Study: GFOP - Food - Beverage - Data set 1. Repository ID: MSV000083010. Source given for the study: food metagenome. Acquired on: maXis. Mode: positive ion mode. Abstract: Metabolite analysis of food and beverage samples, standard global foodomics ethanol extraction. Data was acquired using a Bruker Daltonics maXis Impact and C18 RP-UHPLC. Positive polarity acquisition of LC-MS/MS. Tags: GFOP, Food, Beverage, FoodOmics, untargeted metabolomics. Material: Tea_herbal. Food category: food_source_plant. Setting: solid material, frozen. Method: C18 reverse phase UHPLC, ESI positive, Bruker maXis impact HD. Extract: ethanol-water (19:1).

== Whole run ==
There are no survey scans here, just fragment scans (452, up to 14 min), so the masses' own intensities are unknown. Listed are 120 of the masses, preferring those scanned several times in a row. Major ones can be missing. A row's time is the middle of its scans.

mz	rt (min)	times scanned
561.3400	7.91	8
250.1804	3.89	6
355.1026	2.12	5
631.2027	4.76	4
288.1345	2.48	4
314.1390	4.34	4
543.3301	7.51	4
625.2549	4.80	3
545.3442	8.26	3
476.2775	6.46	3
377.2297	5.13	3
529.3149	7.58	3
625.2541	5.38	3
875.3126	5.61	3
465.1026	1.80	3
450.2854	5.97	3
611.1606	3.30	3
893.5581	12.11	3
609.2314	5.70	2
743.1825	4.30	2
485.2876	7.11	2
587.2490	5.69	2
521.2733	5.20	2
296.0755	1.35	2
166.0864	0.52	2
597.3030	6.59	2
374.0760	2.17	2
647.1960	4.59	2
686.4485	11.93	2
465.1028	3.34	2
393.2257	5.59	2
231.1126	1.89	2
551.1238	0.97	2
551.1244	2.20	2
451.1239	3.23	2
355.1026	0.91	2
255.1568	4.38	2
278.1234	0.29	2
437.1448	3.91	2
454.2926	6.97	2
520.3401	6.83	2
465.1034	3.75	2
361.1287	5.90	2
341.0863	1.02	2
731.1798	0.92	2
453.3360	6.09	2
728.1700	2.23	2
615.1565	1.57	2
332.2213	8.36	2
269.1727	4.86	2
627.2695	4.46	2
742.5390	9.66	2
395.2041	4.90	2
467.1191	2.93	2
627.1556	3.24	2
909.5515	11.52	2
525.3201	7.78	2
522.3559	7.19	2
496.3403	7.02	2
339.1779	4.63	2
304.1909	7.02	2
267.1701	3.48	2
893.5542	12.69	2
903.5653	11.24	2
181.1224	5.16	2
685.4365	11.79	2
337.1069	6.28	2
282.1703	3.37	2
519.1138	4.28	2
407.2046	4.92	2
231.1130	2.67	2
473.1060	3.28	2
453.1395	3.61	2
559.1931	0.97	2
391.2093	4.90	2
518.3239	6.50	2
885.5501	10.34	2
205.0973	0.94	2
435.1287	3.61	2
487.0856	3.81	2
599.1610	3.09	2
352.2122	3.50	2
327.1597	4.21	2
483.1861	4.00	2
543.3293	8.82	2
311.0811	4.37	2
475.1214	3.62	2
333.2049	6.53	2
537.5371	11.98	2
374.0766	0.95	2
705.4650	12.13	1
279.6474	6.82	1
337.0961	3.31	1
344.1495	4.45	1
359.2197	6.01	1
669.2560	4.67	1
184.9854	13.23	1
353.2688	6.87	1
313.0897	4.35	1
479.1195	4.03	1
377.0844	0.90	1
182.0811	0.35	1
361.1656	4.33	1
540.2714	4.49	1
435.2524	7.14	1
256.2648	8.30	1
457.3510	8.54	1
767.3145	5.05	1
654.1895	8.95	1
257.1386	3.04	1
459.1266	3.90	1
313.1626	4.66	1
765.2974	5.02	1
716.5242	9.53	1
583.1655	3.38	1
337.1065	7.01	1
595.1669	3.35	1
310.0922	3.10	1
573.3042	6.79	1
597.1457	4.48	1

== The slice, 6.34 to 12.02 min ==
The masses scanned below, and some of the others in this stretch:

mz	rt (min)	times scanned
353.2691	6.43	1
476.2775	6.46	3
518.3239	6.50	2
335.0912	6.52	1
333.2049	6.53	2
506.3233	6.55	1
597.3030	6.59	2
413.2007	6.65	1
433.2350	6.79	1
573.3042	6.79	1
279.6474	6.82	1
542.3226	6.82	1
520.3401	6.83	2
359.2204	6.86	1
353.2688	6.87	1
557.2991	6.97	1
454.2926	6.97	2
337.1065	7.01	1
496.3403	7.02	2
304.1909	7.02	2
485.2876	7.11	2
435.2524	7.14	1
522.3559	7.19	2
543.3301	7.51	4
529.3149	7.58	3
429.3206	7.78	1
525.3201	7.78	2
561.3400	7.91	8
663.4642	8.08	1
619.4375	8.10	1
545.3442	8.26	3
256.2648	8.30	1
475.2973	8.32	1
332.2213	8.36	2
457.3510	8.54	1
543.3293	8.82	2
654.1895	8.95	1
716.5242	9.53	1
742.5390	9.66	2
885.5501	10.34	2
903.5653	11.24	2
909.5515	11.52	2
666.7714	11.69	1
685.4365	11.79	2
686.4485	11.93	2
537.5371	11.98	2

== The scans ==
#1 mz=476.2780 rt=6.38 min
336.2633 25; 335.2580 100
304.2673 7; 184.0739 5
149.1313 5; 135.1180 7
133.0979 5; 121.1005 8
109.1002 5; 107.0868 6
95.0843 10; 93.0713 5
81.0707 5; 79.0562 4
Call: Ion formula C23H43NO7P+; adduct and structure open. (p = 0.94). Class: Glycerophospholipids. This scan alone may not settle the call.
Assigned peaks: 81.0707: C6H9+ | 121.1005: C9H13+ | 184.0739: C5H15NO4P+ | 335.2580: C21H35O3+ loss of C2H8NO4P

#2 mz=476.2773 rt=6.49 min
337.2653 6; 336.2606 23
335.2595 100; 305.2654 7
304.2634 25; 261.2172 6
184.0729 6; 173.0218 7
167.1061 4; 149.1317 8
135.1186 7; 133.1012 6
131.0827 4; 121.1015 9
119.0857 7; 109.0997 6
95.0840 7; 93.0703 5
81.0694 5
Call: Ion formula C23H43NO7P+; adduct and structure open. (p = 1.00). Class: Glycerophospholipids.
Assigned peaks: 81.0694: C6H9+ | 93.0703: C7H9+ | 119.0857: C9H11+ | 121.1015: C9H13+ | 133.1012: C10H13+ | 149.1317: C11H17+ | 167.1061: C10H15O2+ | 173.0218: C3H10O6P+ | 184.0729: C5H15NO4P+ | 304.2634: C20H34NO+ loss of C3H9O6P | 335.2595: C21H35O3+ loss of C2H8NO4P

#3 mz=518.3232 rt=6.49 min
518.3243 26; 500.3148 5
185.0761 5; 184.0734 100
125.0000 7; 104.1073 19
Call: LPC 18:3, C26H48NO7P, [M+H]+; lysophosphatidylcholine by its class-specific fragments.
Assigned peaks: 104.1073: C5H14NO+ | 125.0000: C2H6O4P+ | 184.0734: C5H15NO4P+ | 500.3148: C26H47NO6P+ loss of H2O | 518.3243: C26H49NO7P+ precursor

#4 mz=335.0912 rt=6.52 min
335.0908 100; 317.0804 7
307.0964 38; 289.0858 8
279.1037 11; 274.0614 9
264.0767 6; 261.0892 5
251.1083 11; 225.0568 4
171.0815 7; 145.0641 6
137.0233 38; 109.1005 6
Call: Ion formula C20H15O5+; adduct and structure open. (p = 0.95).
Assigned peaks: 137.0233: C7H5O3+ loss of C13H10O2 | 145.0641: C10H9O+ loss of C10H6O4 | 171.0815: C12H11O+ loss of C8H4O4 | 289.0858: C19H13O3+ loss of CH2O2 | 307.0964: C19H15O4+ loss of CO | 317.0804: C20H13O4+ loss of H2O | 335.0908: C20H15O5+ precursor

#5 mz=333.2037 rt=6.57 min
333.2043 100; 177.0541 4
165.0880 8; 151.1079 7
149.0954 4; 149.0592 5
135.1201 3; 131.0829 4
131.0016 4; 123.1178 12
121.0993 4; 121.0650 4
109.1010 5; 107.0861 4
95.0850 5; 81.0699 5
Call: Ion formula probably C18H30NaO4+. (p = 0.76).
Assigned peaks: 81.0699: C6H9+ | 95.0850: C7H11+ | 107.0861: C8H11+ | 109.1010: C8H13+ | 121.0650: C8H9O+ | 123.1178: C9H15+ | 149.0592: C9H9O2+ | 149.0954: C10H13O+ loss of C8H17NaO3 | 165.0880: C8H14NaO2+ loss of C10H16O2 | 333.2043: C18H30NaO4+ precursor

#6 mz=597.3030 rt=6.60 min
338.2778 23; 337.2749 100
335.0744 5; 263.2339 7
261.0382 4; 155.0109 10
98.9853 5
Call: Tentatively the lipid LPI 18:2 (C27H49O12P, [M+H]+). (p = 0.67).
Assigned peaks: 98.9853: H4O4P+ | 155.0109: C3H8O5P+ | 261.0382: C6H14O9P+ | 335.0744: C9H20O11P+ | 337.2749: C21H37O3+

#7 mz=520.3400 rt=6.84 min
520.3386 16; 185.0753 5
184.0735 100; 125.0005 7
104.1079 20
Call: Lipid: LPC 18:2 (C26H50NO7P, [M+H]+).
Assigned peaks: 104.1079: C5H14NO+ | 125.0005: C2H6O4P+ | 184.0735: C5H15NO4P+ | 520.3386: C26H51NO7P+ precursor

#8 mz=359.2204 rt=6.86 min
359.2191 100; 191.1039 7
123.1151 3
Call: Ion formula probably C20H32NaO4+. Another ion of the same compound would help confirm this. (p = 0.57).
Assigned peaks: 191.1039: C10H16NaO2+ loss of C10H16O2 | 359.2191: C20H32NaO4+ precursor

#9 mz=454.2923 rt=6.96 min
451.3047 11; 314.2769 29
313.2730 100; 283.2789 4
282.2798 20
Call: lysophosphatidylethanolamine; LPE 16:0; C21H44NO7P; [M+H]+.
Assigned peaks: 282.2798: C18H36NO+ loss of C3H9O6P | 313.2730: C19H37O3+ loss of C2H8NO4P

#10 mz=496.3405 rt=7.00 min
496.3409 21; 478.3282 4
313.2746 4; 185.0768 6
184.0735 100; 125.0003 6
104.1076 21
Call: Lipid: LPC 16:0 (C24H50NO7P, [M+H]+).
Assigned peaks: 104.1076: C5H14NO+ | 125.0003: C2H6O4P+ | 184.0735: C5H15NO4P+ | 313.2746: C19H37O3+ loss of C5H14NO4P | 478.3282: C24H49NO6P+ loss of H2O | 496.3409: C24H51NO7P+ precursor

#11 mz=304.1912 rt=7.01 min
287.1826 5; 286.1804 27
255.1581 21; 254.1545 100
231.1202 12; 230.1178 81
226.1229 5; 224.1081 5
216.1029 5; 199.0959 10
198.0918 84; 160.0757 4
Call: Ion formula C18H26NO3+; adduct and structure open. (p = 0.98).
Assigned peaks: 160.0757: C10H10NO+ loss of C8H16O2 | 216.1029: C13H14NO2+ loss of C5H12O | 224.1081: C15H14NO+ | 226.1229: C15H16NO+ | 230.1178: C14H16NO2+ loss of C4H10O | 254.1545: C17H20NO+ | 286.1804: C18H24NO2+ loss of H2O

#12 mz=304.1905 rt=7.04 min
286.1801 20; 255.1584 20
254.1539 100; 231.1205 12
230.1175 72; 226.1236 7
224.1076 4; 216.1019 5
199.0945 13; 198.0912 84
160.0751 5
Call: Ion formula C18H26NO3+; adduct and structure open. (p = 0.98).
Assigned peaks: 160.0751: C10H10NO+ loss of C8H16O2 | 216.1019: C13H14NO2+ loss of C5H12O | 224.1076: C15H14NO+ | 226.1236: C15H16NO+ | 230.1175: C14H16NO2+ loss of C4H10O | 254.1539: C17H20NO+ | 286.1801: C18H24NO2+ loss of H2O

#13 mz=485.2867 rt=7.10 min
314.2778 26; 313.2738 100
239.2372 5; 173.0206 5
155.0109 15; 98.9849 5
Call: [M+H]+ of LPG 16:0, C22H45O9P; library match, given at the level the spectrum supports. The spectrum gives chain length, not branching or attachment site. (lysophosphatidylglycerol).
Assigned peaks: 155.0109: C3H8O5P+ | 173.0206: C3H10O6P+ | 239.2372: C16H31O+ | 313.2738: C19H37O3+ loss of C3H9O6P

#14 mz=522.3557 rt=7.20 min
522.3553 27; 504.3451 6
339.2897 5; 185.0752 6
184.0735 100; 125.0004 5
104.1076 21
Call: [M+H]+ of LPC 18:1, C26H52NO7P (rule-based lipid annotation). The chain is known only by its carbons and double bonds.
Assigned peaks: 104.1076: C5H14NO+ | 125.0004: C2H6O4P+ | 184.0735: C5H15NO4P+ | 339.2897: C21H39O3+ loss of C5H14NO4P | 504.3451: C26H51NO6P+ loss of H2O | 522.3553: C26H53NO7P+ precursor

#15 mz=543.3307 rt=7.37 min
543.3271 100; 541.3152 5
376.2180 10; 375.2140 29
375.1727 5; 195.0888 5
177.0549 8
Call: Tentatively Cucurbitacin IIb, CC(C)(O)CCC(=O)C(C)(O)C1C(O)CC2(C)C3CC=C4C(CC(O)C(O)C4(C)C)C3(C)C(=O)CC12C (C30H48O7, [M+Na]+). (p = 0.54).
Possible structures for C30H48O7 [M+Na]+ (probability): 54% Cucurbitacin IIb, CC(C)(O)CCC(=O)C(C)(O)C1C(O)CC2(C)C3CC=C4C(CC(O)C(O)C4(C)C)C3(C)C(=O)CC12C | 5% CC(O)(CCC=C(CO)CO)C1C(O)CC2(C)C3CC=C4C(CC(O)C(O)C4(C)C)C3(C)C(=O)CC12C | 41% not listed
Assigned peaks: 177.0549: C10H9O3+ | 375.2140: C20H32NaO5+ loss of C10H16O2 | 543.3271: C30H48NaO7+ precursor

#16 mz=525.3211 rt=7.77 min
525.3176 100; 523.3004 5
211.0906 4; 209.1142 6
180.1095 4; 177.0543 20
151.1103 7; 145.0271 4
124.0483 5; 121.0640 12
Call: Ion formula probably C30H46NaO6+. This scan alone may not settle the call. (p = 0.76).
Assigned peaks: 121.0640: C8H9O+ | 151.1103: C8H16NaO+ | 177.0543: C10H9O3+ | 209.1142: C10H18NaO3+ | 525.3176: C30H46NaO6+ precursor

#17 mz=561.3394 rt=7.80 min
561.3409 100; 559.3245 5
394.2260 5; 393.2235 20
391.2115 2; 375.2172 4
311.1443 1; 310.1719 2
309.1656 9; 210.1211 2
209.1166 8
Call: Ion C30H50NaO8+, likely [M+Na]+ of C30H50O8; structure open.

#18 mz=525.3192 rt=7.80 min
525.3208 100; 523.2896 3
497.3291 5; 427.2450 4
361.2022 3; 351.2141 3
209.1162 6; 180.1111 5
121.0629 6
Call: Ion formula probably C30H46NaO6+.

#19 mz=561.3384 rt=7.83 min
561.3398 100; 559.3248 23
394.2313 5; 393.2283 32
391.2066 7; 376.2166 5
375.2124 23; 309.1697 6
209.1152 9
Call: Ion C30H50NaO8+, likely [M+Na]+ of C30H50O8; structure open.

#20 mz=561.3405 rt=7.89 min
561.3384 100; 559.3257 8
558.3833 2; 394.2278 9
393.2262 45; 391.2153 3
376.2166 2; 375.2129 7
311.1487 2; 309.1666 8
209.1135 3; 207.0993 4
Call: Ion C30H50NaO8+, likely [M+Na]+ of C30H50O8; structure open. (p = 0.91).
Assigned peaks: 207.0993: C10H16NaO3+ | 309.1666: C15H26NaO5+ | 311.1487: C16H23O6+ | 561.3384: C30H50NaO8+ precursor

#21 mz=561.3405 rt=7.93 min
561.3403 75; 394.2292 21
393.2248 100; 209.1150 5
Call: Ion C30H50NaO8+, likely [M+Na]+ of C30H50O8; structure open. (p = 0.90).
Assigned peaks: 209.1150: C10H18NaO3+ | 393.2248: C20H34NaO6+ loss of C10H16O2 | 561.3403: C30H50NaO8+ precursor

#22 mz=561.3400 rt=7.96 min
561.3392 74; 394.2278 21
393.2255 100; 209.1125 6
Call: Ion C30H50NaO8+, likely [M+Na]+ of C30H50O8; structure open. (p = 0.91).
Assigned peaks: 393.2255: C20H34NaO6+ loss of C10H16O2 | 561.3392: C30H50NaO8+ precursor

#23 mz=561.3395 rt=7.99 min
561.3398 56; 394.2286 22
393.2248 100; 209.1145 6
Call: Ion C30H50NaO8+, likely [M+Na]+ of C30H50O8; structure open. This scan alone may not settle the call. (p = 0.86).
Assigned peaks: 209.1145: C10H18NaO3+ | 393.2248: C20H34NaO6+ loss of C10H16O2 | 561.3398: C30H50NaO8+ precursor

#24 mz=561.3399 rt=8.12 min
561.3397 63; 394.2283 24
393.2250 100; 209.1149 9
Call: Ion C30H50NaO8+, likely [M+Na]+ of C30H50O8; structure open. This scan alone may not settle the call. (p = 0.76).
Assigned peaks: 209.1149: C10H18NaO3+ | 393.2250: C20H34NaO6+ loss of C10H16O2 | 561.3397: C30H50NaO8+ precursor

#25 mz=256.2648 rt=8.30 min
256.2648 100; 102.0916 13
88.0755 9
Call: Ion C16H34NO+, likely [M+H]+ of C16H33NO; structure open. This scan alone may not settle the call. (p = 0.84).
Possible structures for C16H33NO [M+H]+ (probability): 26% Palmitamide, CCCCCCCCCCCCCCCC(N)=O | 4% N-tetradecylacetamide, CCCCCCCCCCCCCCNC(C)=O | 70% not listed
Assigned peaks: 88.0755: C4H10NO+ loss of C12H24 | 102.0916: C5H12NO+ loss of C11H22 | 256.2648: C16H34NO+ precursor

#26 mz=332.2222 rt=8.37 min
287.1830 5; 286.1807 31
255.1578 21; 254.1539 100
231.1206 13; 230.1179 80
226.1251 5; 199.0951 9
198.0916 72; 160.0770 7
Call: Precursor loses C2H6O to 286.1807. Candidate ion formulas, none certain: C20H30NO3+, score 0.46. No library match.

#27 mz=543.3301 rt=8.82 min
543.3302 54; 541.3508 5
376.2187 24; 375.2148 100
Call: Ion formula C30H48NaO7+; adduct and structure open. (p = 0.90). Class: Prenol lipids.
Assigned peaks: 375.2148: C20H32NaO5+ loss of C10H16O2 | 543.3302: C30H48NaO7+ precursor

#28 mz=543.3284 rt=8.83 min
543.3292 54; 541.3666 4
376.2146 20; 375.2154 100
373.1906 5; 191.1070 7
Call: Ion formula probably C30H48NaO7+. (p = 0.89). Class: Prenol lipids. This scan alone may not settle the call.
Assigned peaks: 191.1070: C12H15O2+ | 375.2154: C20H32NaO5+ loss of C10H16O2 | 543.3292: C30H48NaO7+ precursor

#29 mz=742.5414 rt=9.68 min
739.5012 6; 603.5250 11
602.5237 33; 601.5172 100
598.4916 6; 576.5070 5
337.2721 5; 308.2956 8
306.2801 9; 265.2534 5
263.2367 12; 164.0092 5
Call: PE 36:3, C41H76NO8P, [M+H]+; phosphatidylethanolamine by its class-specific fragments. Sum composition; the individual chains are not resolved.
Assigned peaks: 263.2367: C18H31O+ | 265.2534: C18H33O+ | 306.2801: C20H36NO+ | 308.2956: C20H38NO+

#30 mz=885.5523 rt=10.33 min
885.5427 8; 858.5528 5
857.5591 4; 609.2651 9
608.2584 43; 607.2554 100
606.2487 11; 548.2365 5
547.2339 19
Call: Ion C55H73N4O6+, likely [M+H]+ of C55H72N4O6; structure open. (p = 0.89). Class: Tetrapyrroles and derivatives.
Assigned peaks: 547.2339: C33H31N4O4+ | 606.2487: C35H34N4O6+• | 607.2554: C35H35N4O6+ | 857.5591: C54H73N4O5+ loss of CO | 885.5427: C55H73N4O6+ precursor

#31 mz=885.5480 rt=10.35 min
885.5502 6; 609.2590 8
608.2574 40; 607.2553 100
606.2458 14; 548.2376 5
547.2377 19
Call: Ion C55H73N4O6+, likely [M+H]+ of C55H72N4O6; structure open. (p = 0.89). Class: Tetrapyrroles and derivatives.
Assigned peaks: 547.2377: C35H33NO5+• | 606.2458: C35H34N4O6+• | 607.2553: C35H35N4O6+ | 885.5502: C55H73N4O6+ precursor

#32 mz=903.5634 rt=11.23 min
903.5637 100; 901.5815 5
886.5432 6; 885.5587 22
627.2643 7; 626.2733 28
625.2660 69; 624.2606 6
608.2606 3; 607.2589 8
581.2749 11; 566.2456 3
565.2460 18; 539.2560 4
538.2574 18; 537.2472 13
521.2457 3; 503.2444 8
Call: Ion formula probably C55H75N4O7+. This spectrum alone may not be enough to confirm it. (p = 0.68).
Possible structures for C55H74N4O7 [M+H]+ (probability): 11% C=Cc1c(C)c2cc3nc(c4c5nc(cc6[nH]c(cc1[nH]2)c(C)c6CC)C(C)=C5C(=O)OC4(O)C(=O)OC)C(CCC(=O)OCC=C(C)CCCC(C)CCCC(C)CCCC(C)C)C3C | 89% not listed
Assigned peaks: 521.2457: C33H33N2O4+ | 537.2472: C29H35N3O7+• | 539.2560: C33H35N2O5+ | 565.2460: C33H33N4O5+ | 581.2749: C34H37N4O5+ | 607.2589: C37H37NO7+• | 625.2660: C35H37N4O7+ | 626.2733: C35H38N4O7+• | 903.5637: C55H75N4O7+ precursor

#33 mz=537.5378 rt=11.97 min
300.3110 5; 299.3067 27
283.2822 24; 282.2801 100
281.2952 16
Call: [M+H]+ of C34H68N2O2; a weak lead is N-[2-(hexadecanoylamino)ethyl]hexadecanamide, CCCCCCCCCCCCCCCC(=O)NCCNC(=O)CCCCCCCCCCCCCCC or something close to it. (p = 0.68). Class: Fatty Acyls.
Assigned peaks: 281.2952: C18H37N2+ | 282.2801: C18H36NO+ | 299.3067: C18H39N2O+

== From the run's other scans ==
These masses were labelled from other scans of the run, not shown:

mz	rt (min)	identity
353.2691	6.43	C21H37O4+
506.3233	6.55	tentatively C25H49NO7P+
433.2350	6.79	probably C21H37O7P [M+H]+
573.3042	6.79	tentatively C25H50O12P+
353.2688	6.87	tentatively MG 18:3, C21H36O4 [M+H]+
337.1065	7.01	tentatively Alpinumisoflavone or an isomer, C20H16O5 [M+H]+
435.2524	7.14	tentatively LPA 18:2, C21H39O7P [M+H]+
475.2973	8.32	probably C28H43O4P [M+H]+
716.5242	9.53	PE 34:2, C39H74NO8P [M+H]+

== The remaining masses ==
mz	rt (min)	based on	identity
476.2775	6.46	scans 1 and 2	probably C23H43NO7P+
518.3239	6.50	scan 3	LPC 18:3, C26H48NO7P [M+H]+
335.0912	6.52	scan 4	C20H15O5+
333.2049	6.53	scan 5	tentatively C18H30NaO4+
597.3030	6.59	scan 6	tentatively LPI 18:2, C27H49O12P [M+H]+
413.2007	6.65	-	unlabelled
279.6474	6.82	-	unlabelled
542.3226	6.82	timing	probably [M+Na]+ of the molecule that gives 520.3401 (LPC 18:2)
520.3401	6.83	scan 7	LPC 18:2, C26H50NO7P [M+H]+
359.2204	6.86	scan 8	tentatively C20H32NaO4+
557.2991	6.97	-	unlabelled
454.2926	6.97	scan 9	LPE 16:0, C21H44NO7P [M+H]+
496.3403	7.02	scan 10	LPC 16:0, C24H50NO7P [M+H]+
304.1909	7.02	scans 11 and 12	C18H26NO3+
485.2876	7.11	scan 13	putatively LPG 16:0, C22H45O9P [M+H]+
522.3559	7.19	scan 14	LPC 18:1, C26H52NO7P [M+H]+
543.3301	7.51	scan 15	tentatively Cucurbitacin IIb, C30H48O7 [M+Na]+
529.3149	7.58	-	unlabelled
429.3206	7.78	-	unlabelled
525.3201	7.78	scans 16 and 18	tentatively C30H46NaO6+
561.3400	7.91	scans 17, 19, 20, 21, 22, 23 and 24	probably C30H50O8 [M+Na]+
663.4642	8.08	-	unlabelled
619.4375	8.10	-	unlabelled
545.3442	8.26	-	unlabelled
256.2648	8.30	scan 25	probably C16H33NO [M+H]+
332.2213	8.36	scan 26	unlabelled
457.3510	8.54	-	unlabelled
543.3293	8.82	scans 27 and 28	C30H48NaO7+
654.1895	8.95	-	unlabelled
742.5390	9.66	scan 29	PE 36:3, C41H76NO8P [M+H]+
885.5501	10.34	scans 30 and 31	probably C55H72N4O6 [M+H]+
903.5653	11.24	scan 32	tentatively C55H75N4O7+
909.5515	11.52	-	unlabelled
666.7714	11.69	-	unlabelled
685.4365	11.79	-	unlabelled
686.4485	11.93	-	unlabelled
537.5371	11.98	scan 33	tentatively N-[2-(hexadecanoylamino)ethyl]hexadecanamide or an isomer, C34H68N2O2 [M+H]+, usually a lab contaminant

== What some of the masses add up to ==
- At 6.83 min, 2 masses probably come from one molecule, LPC 18:2 (C26H50NO7P): 520.3401 [M+H]+ and 542.3226 [M+Na]+.